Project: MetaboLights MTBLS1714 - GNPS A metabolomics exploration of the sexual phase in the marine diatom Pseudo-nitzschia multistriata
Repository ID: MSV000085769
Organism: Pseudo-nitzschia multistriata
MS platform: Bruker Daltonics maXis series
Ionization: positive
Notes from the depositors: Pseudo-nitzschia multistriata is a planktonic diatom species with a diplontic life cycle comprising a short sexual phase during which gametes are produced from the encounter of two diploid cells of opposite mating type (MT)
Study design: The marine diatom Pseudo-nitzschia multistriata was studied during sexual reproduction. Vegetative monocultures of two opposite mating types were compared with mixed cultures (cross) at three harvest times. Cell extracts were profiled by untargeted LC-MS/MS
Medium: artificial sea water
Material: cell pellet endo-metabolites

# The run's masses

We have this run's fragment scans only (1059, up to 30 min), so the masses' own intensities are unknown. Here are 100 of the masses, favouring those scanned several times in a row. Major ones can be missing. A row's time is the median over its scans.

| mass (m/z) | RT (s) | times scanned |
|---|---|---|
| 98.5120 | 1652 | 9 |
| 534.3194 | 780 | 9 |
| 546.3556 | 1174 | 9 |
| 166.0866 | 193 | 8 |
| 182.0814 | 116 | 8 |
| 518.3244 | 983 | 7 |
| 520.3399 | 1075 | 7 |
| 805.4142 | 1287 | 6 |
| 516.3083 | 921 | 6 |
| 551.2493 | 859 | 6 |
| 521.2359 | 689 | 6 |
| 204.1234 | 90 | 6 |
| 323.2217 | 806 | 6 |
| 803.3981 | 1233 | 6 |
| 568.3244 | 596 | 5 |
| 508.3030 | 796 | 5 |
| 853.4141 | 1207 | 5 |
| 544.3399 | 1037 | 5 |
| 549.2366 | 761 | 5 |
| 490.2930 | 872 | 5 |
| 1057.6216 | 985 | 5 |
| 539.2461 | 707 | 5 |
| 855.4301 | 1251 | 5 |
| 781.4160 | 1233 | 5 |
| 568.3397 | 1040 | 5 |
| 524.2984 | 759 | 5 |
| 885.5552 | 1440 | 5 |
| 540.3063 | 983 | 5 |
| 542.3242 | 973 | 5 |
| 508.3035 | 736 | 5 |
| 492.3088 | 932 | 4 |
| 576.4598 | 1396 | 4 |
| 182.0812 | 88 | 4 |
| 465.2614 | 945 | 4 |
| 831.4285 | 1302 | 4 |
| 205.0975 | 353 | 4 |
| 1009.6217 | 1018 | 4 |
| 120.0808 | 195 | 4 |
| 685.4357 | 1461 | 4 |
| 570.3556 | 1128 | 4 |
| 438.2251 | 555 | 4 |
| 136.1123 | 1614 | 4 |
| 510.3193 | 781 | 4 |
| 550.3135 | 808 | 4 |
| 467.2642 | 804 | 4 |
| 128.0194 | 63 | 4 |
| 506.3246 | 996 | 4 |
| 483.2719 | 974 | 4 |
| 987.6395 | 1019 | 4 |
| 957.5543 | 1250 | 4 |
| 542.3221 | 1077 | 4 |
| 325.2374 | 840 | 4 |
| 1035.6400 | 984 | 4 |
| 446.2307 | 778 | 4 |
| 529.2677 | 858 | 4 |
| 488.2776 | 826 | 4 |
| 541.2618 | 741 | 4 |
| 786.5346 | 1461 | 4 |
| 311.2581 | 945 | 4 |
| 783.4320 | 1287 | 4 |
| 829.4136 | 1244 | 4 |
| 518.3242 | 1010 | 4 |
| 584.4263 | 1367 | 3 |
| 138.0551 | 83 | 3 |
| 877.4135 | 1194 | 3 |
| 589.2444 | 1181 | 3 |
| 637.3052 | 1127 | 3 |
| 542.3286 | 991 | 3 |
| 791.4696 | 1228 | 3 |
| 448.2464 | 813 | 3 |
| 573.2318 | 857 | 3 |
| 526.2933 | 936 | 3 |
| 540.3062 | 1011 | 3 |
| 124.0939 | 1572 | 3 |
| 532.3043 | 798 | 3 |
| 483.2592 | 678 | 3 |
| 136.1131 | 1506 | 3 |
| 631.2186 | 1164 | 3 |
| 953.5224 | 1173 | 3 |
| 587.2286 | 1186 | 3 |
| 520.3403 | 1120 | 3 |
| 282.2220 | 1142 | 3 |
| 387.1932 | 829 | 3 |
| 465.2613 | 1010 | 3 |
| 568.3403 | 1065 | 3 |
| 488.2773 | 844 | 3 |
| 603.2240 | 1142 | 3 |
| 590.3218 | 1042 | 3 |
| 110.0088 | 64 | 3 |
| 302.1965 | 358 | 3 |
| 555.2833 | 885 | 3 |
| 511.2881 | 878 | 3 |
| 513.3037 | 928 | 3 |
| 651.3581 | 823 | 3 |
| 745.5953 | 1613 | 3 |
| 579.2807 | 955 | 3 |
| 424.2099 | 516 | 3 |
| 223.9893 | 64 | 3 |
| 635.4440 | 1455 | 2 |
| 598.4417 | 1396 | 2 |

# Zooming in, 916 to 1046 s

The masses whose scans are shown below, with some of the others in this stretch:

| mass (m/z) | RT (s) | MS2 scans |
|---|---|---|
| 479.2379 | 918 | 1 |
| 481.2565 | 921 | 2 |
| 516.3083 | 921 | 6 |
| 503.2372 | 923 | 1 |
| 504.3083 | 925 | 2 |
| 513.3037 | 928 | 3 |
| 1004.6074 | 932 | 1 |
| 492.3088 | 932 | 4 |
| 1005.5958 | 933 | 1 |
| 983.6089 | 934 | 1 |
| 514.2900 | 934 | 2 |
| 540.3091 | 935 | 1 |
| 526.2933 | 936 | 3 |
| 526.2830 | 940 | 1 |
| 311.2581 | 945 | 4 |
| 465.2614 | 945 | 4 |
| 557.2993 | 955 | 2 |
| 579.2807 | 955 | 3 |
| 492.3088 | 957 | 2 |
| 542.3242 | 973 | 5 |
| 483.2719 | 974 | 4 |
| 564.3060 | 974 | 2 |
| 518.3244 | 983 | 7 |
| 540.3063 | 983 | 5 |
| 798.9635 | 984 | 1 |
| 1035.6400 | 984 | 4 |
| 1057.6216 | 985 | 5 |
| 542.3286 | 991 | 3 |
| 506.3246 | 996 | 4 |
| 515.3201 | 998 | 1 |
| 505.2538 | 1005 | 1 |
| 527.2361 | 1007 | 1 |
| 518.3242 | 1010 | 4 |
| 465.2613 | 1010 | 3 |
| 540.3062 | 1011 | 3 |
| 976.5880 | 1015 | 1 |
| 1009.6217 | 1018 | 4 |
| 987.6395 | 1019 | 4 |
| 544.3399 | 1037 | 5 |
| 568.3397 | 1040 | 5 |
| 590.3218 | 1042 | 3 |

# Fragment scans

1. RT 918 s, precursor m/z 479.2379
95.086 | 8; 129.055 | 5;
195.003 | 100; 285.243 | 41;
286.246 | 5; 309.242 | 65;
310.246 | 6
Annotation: Tentatively the lipid LPG 14:0 (C20H41O9P, [M+Na]+). Estimated probability 0.56.
Peaks:
95.086 C7H11+
129.055 C6H9O3+
195.003 C3H9NaO6P+
285.243 C17H33O3+
309.242 C19H33O3+

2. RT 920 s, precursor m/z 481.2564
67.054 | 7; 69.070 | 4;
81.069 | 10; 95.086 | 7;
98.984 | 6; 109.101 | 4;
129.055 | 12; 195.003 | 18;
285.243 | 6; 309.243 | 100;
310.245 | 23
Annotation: Low-mass fragments fit 129.055 C6H9O3+, 95.086 C7H11+, 81.069 C6H9+, 67.054 C5H7+.

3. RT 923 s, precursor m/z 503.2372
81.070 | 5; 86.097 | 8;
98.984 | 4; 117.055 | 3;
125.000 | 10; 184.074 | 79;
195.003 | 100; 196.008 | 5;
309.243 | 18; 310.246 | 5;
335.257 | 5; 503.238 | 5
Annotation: Low-mass fragments fit 86.097 C5H12N+, 81.070 C6H9+.

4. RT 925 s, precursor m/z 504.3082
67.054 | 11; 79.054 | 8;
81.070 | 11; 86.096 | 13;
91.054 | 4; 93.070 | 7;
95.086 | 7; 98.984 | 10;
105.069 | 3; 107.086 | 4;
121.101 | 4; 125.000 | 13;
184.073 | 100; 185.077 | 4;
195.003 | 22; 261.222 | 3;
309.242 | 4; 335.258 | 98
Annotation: Best ion formula, uncertain: C25H47NO7P+. Estimated probability 0.68. Likely class: Glycerophospholipids.
Candidates for C25H46NO7P [M+H]+, with the chance of each:
CCC=CCC=CCC=CCCCCCCCC(=O)OCC(O)COP(=O)(O)OCCN(C)C (0.35)
other (0.65)
Peaks:
67.054 C5H7+
79.054 C6H7+
81.070 C6H9+
86.096 C5H12N+
91.054 C7H7+
93.070 C7H9+
95.086 C7H11+
98.984 H4O4P+
125.000 C2H6O4P+
184.073 C5H15NO4P+
335.258 C21H35O3+

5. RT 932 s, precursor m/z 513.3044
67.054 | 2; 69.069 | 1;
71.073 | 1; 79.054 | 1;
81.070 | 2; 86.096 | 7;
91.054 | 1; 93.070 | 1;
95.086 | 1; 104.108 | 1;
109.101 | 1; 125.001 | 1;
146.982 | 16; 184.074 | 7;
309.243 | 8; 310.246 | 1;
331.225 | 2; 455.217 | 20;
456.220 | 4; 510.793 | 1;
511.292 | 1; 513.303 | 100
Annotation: Low-mass fragments fit 95.086 C7H11+, 86.096 C5H12N+, 81.070 C6H9+, 67.054 C5H7+.

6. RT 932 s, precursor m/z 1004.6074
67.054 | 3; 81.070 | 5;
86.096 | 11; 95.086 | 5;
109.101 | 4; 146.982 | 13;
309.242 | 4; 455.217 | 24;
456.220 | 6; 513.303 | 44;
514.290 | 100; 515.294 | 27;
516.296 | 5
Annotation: Low-mass fragments fit 95.086 C7H11+, 86.096 C5H12N+.

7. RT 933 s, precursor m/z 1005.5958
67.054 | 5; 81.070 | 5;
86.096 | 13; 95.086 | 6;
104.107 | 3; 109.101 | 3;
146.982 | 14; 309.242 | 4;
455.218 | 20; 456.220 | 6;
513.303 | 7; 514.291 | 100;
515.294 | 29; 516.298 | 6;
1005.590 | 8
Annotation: Probably LPC 16:2, C24H46NO7P, as [2M+Na]+. This ion alone may not settle the call. Estimated probability 0.84.
Peaks:
67.054 C5H7+
81.070 C6H9+
86.096 C5H12N+
95.086 C7H11+
146.982 C2H5NaO4P+
1005.590 C48H92N2NaO14P2+ precursor

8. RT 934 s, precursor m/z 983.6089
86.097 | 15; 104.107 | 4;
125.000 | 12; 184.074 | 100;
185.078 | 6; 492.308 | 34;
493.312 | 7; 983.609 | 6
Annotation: Probably LPC 16:2, C24H46NO7P, as [2M+H]+. This ion alone may not settle the call. Estimated probability 0.81.
Peaks:
86.097 C5H12N+
125.000 C2H6O4P+
184.074 C5H15NO4P+
492.308 C24H47NO7P+
983.609 C48H93N2O14P2+ precursor

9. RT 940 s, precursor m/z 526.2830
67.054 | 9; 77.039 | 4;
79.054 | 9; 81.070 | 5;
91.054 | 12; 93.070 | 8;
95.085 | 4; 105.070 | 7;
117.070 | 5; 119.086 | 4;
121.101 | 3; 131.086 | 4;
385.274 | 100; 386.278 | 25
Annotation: Low-mass fragments fit 117.070 C9H9+, 105.070 C8H9+, 93.070 C7H9+, 91.054 C7H7+, 81.070 C6H9+, 79.054 C6H7+, 67.054 C5H7+.

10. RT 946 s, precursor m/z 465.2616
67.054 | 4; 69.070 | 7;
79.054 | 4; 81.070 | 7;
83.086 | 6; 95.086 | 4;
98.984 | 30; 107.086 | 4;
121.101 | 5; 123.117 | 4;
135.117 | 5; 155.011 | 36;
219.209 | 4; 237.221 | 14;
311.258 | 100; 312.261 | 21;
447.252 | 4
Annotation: Probably LPG 16:1, C22H43O9P, as [M+H-H2O]+. Estimated probability 0.78.
Peaks:
67.054 C5H7+
69.070 C5H9+
79.054 C6H7+
81.070 C6H9+
83.086 C6H11+
95.086 C7H11+
98.984 H4O4P+
107.086 C8H11+
121.101 C9H13+
123.117 C9H15+
135.117 C10H15+
155.011 C3H8O5P+
237.221 C16H29O+
311.258 C19H35O3+
447.252 C22H40O7P+ (H2O lost)

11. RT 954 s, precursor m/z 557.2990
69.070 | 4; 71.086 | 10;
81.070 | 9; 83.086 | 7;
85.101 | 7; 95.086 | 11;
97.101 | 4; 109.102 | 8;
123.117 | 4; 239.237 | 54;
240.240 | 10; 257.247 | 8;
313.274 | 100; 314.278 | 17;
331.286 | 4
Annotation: Tentatively the lipid SQMG 16:0 (C25H48O11S, [M+H]+). Estimated probability 0.65.
Peaks:
71.086 C5H11+
81.070 C6H9+
83.086 C6H11+
85.101 C6H13+
95.086 C7H11+
97.101 C7H13+
109.102 C8H13+
123.117 C9H15+
239.237 C16H31O+
257.247 C16H33O2+
313.274 C19H37O3+

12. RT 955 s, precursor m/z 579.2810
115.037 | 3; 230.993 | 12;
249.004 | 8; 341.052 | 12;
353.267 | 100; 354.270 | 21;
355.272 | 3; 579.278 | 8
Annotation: Elutes with scan 11, and the two masses fit one molecule, C25H48O11S, as [M+H]+ there and [M+Na]+ here. Probably SQMG 16:0, C25H48O11S, as [M+Na]+. Estimated probability 0.75.
Peaks:
341.052 C9H18NaO10S+
353.267 C19H38NaO4+
579.278 C25H48NaO11S+ precursor

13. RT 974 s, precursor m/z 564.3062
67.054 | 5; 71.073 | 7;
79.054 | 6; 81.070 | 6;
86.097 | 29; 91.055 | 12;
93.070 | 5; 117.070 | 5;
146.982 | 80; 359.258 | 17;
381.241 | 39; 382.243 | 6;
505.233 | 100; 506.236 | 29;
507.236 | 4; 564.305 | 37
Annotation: Probably LPC 20:5, C28H48NO7P, as [M+Na]+. Estimated probability 0.79.
Peaks:
67.054 C5H7+
79.054 C6H7+
81.070 C6H9+
86.097 C5H12N+
91.055 C7H7+
93.070 C7H9+
117.070 C9H9+
146.982 C2H5NaO4P+
505.233 C25H39NaO7P+ (C3H9N lost)
564.305 C28H48NNaO7P+ precursor

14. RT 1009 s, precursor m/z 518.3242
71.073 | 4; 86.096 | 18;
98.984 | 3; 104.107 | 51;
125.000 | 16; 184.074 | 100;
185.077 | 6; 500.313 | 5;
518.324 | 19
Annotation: [M+H]+ of LPC 18:3, C26H48NO7P (rule-based lipid annotation). The chain is known only by its carbons and double bonds.
Peaks:
86.096 C5H12N+
104.107 C5H14NO+
125.000 C2H6O4P+
184.074 C5H15NO4P+
500.313 C26H47NO6P+ (H2O lost)
518.324 C26H49NO7P+ precursor

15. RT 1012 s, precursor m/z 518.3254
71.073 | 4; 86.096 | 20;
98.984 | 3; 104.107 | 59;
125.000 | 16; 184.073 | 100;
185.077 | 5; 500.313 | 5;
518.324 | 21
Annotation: lysophosphatidylcholine; LPC 18:3; C26H48NO7P; [M+H]+. Double-bond position and branching are not determined.
Peaks:
86.096 C5H12N+
104.107 C5H14NO+
125.000 C2H6O4P+
184.073 C5H15NO4P+
500.313 C26H47NO6P+ (H2O lost)
518.324 C26H49NO7P+ precursor

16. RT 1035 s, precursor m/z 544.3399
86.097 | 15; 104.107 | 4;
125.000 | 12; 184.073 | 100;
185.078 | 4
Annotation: LPC 20:4, C28H50NO7P, [M+H]+; lysophosphatidylcholine by its class-specific fragments.
Peaks:
86.097 C5H12N+
104.107 C5H14NO+
125.000 C2H6O4P+
184.073 C5H15NO4P+

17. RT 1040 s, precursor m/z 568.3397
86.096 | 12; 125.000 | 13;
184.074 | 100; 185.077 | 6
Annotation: [M+H]+ of LPC 22:6, C30H50NO7P; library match, given at the level the spectrum supports. Belongs to lysophosphatidylcholine.
Peaks:
86.096 C5H12N+
125.000 C2H6O4P+
184.074 C5H15NO4P+

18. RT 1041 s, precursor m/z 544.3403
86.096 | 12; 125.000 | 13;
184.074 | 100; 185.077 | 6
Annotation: [M+H]+ of LPC 20:4, C28H50NO7P (rule-based lipid annotation). Double-bond position and branching are not determined.
Peaks:
86.096 C5H12N+
125.000 C2H6O4P+
184.074 C5H15NO4P+

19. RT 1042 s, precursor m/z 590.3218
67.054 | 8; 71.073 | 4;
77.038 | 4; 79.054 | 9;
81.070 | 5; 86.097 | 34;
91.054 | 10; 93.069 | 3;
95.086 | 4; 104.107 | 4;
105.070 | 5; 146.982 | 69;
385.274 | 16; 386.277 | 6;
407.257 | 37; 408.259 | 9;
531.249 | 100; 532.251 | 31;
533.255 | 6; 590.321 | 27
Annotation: Comes out with scan 17, and the two masses fit one molecule, C30H50NO7P, as [M+H]+ there and [M+Na]+ here. Tentatively the lipid LPC 22:6 (C30H50NO7P, [M+Na]+). Estimated probability 0.59.
Peaks:
67.054 C5H7+
79.054 C6H7+
81.070 C6H9+
86.097 C5H12N+
91.054 C7H7+
104.107 C5H14NO+
105.070 C8H9+
146.982 C2H5NaO4P+
385.274 C25H37O3+
531.249 C27H41NaO7P+ (C3H9N lost)
590.321 C30H50NNaO7P+ precursor

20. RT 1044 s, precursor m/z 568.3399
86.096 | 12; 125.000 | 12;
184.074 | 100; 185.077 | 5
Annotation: C30H50NO7P, seen as [M+H]+: LPC 22:6. Double-bond position and branching are not determined.
Peaks:
86.096 C5H12N+
125.000 C2H6O4P+
184.074 C5H15NO4P+

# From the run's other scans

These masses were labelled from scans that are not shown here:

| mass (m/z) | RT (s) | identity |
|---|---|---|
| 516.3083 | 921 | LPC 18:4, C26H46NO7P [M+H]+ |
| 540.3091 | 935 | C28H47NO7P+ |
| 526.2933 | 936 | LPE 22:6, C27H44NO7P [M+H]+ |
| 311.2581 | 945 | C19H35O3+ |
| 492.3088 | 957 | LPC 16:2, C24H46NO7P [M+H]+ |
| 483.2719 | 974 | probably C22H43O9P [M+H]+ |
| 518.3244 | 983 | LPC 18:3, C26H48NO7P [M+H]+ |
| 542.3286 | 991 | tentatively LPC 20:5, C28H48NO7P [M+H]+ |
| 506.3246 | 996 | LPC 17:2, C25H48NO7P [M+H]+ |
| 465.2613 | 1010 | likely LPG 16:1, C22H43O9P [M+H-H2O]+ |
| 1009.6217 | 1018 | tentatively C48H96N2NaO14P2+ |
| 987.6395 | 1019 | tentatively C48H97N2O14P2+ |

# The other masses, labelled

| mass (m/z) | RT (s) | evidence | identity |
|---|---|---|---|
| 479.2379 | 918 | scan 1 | tentatively LPG 14:0, C20H41O9P [M+Na]+ |
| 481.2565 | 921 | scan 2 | not assigned |
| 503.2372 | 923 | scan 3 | not assigned |
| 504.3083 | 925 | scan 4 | tentatively C25H47NO7P+ |
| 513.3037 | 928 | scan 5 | not assigned |
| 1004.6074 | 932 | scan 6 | not assigned |
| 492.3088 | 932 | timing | probably [M+H]+ of the molecule that gives 983.6089 (likely LPC 16:2) |
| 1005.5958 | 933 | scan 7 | likely LPC 16:2, C24H46NO7P [2M+Na]+ |
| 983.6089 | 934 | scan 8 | likely LPC 16:2, C24H46NO7P [2M+H]+ |
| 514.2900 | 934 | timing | probably [M+Na]+ of the molecule that gives 983.6089 (likely LPC 16:2) |
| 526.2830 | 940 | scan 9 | not assigned |
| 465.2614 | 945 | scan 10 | likely LPG 16:1, C22H43O9P [M+H-H2O]+ |
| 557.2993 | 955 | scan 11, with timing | probably [M+H]+ of the molecule that gives 579.2807 (likely SQMG 16:0) |
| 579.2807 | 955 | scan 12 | likely SQMG 16:0, C25H48O11S [M+Na]+ |
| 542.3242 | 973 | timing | probably [M+H]+ of the molecule that gives 564.3060 (likely LPC 20:5) |
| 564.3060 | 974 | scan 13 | likely LPC 20:5, C28H48NO7P [M+Na]+ |
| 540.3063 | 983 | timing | probably [M+Na]+ of the molecule that gives 518.3244 (LPC 18:3) |
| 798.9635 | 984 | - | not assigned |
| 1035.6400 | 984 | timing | probably [2M+H]+ of the molecule that gives 518.3244 (LPC 18:3) |
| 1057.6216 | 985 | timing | probably [2M+Na]+ of the molecule that gives 518.3244 (LPC 18:3) |
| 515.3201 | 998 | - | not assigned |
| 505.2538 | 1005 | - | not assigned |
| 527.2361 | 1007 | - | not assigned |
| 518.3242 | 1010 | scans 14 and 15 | LPC 18:3, C26H48NO7P [M+H]+ |
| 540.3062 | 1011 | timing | probably [M+Na]+ of the molecule that gives 518.3242 (LPC 18:3) |
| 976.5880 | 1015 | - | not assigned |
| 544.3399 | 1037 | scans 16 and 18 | LPC 20:4, C28H50NO7P [M+H]+ |
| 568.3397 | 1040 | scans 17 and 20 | putatively LPC 22:6, C30H50NO7P [M+H]+ |
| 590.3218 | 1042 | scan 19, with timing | probably [M+Na]+ of the molecule that gives 568.3397 (putatively LPC 22:6) |

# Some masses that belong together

- At 934 s, 3 masses probably come from one molecule, likely LPC 16:2 (C24H46NO7P): 983.6089 [2M+H]+, 492.3088 [M+H]+ and 514.2900 [M+Na]+.
- At 955 s, 2 masses probably come from one molecule, likely SQMG 16:0 (C25H48O11S): 579.2807 [M+Na]+ and 557.2993 [M+H]+.
- At 974 s, 2 masses probably come from one molecule, likely LPC 20:5 (C28H48NO7P): 564.3060 [M+Na]+ and 542.3242 [M+H]+.
- At 983 s, 4 masses probably come from one molecule, LPC 18:3 (C26H48NO7P): 518.3244 [M+H]+, 540.3063 [M+Na]+, 1035.6400 [2M+H]+ and 1057.6216 [2M+Na]+.
- At 1010 s, 2 masses probably come from one molecule, LPC 18:3 (C26H48NO7P): 518.3242 [M+H]+ and 540.3062 [M+Na]+.
- At 1040 s, 2 masses probably come from one molecule, putatively LPC 22:6 (C30H50NO7P): 568.3397 [M+H]+ and 590.3218 [M+Na]+.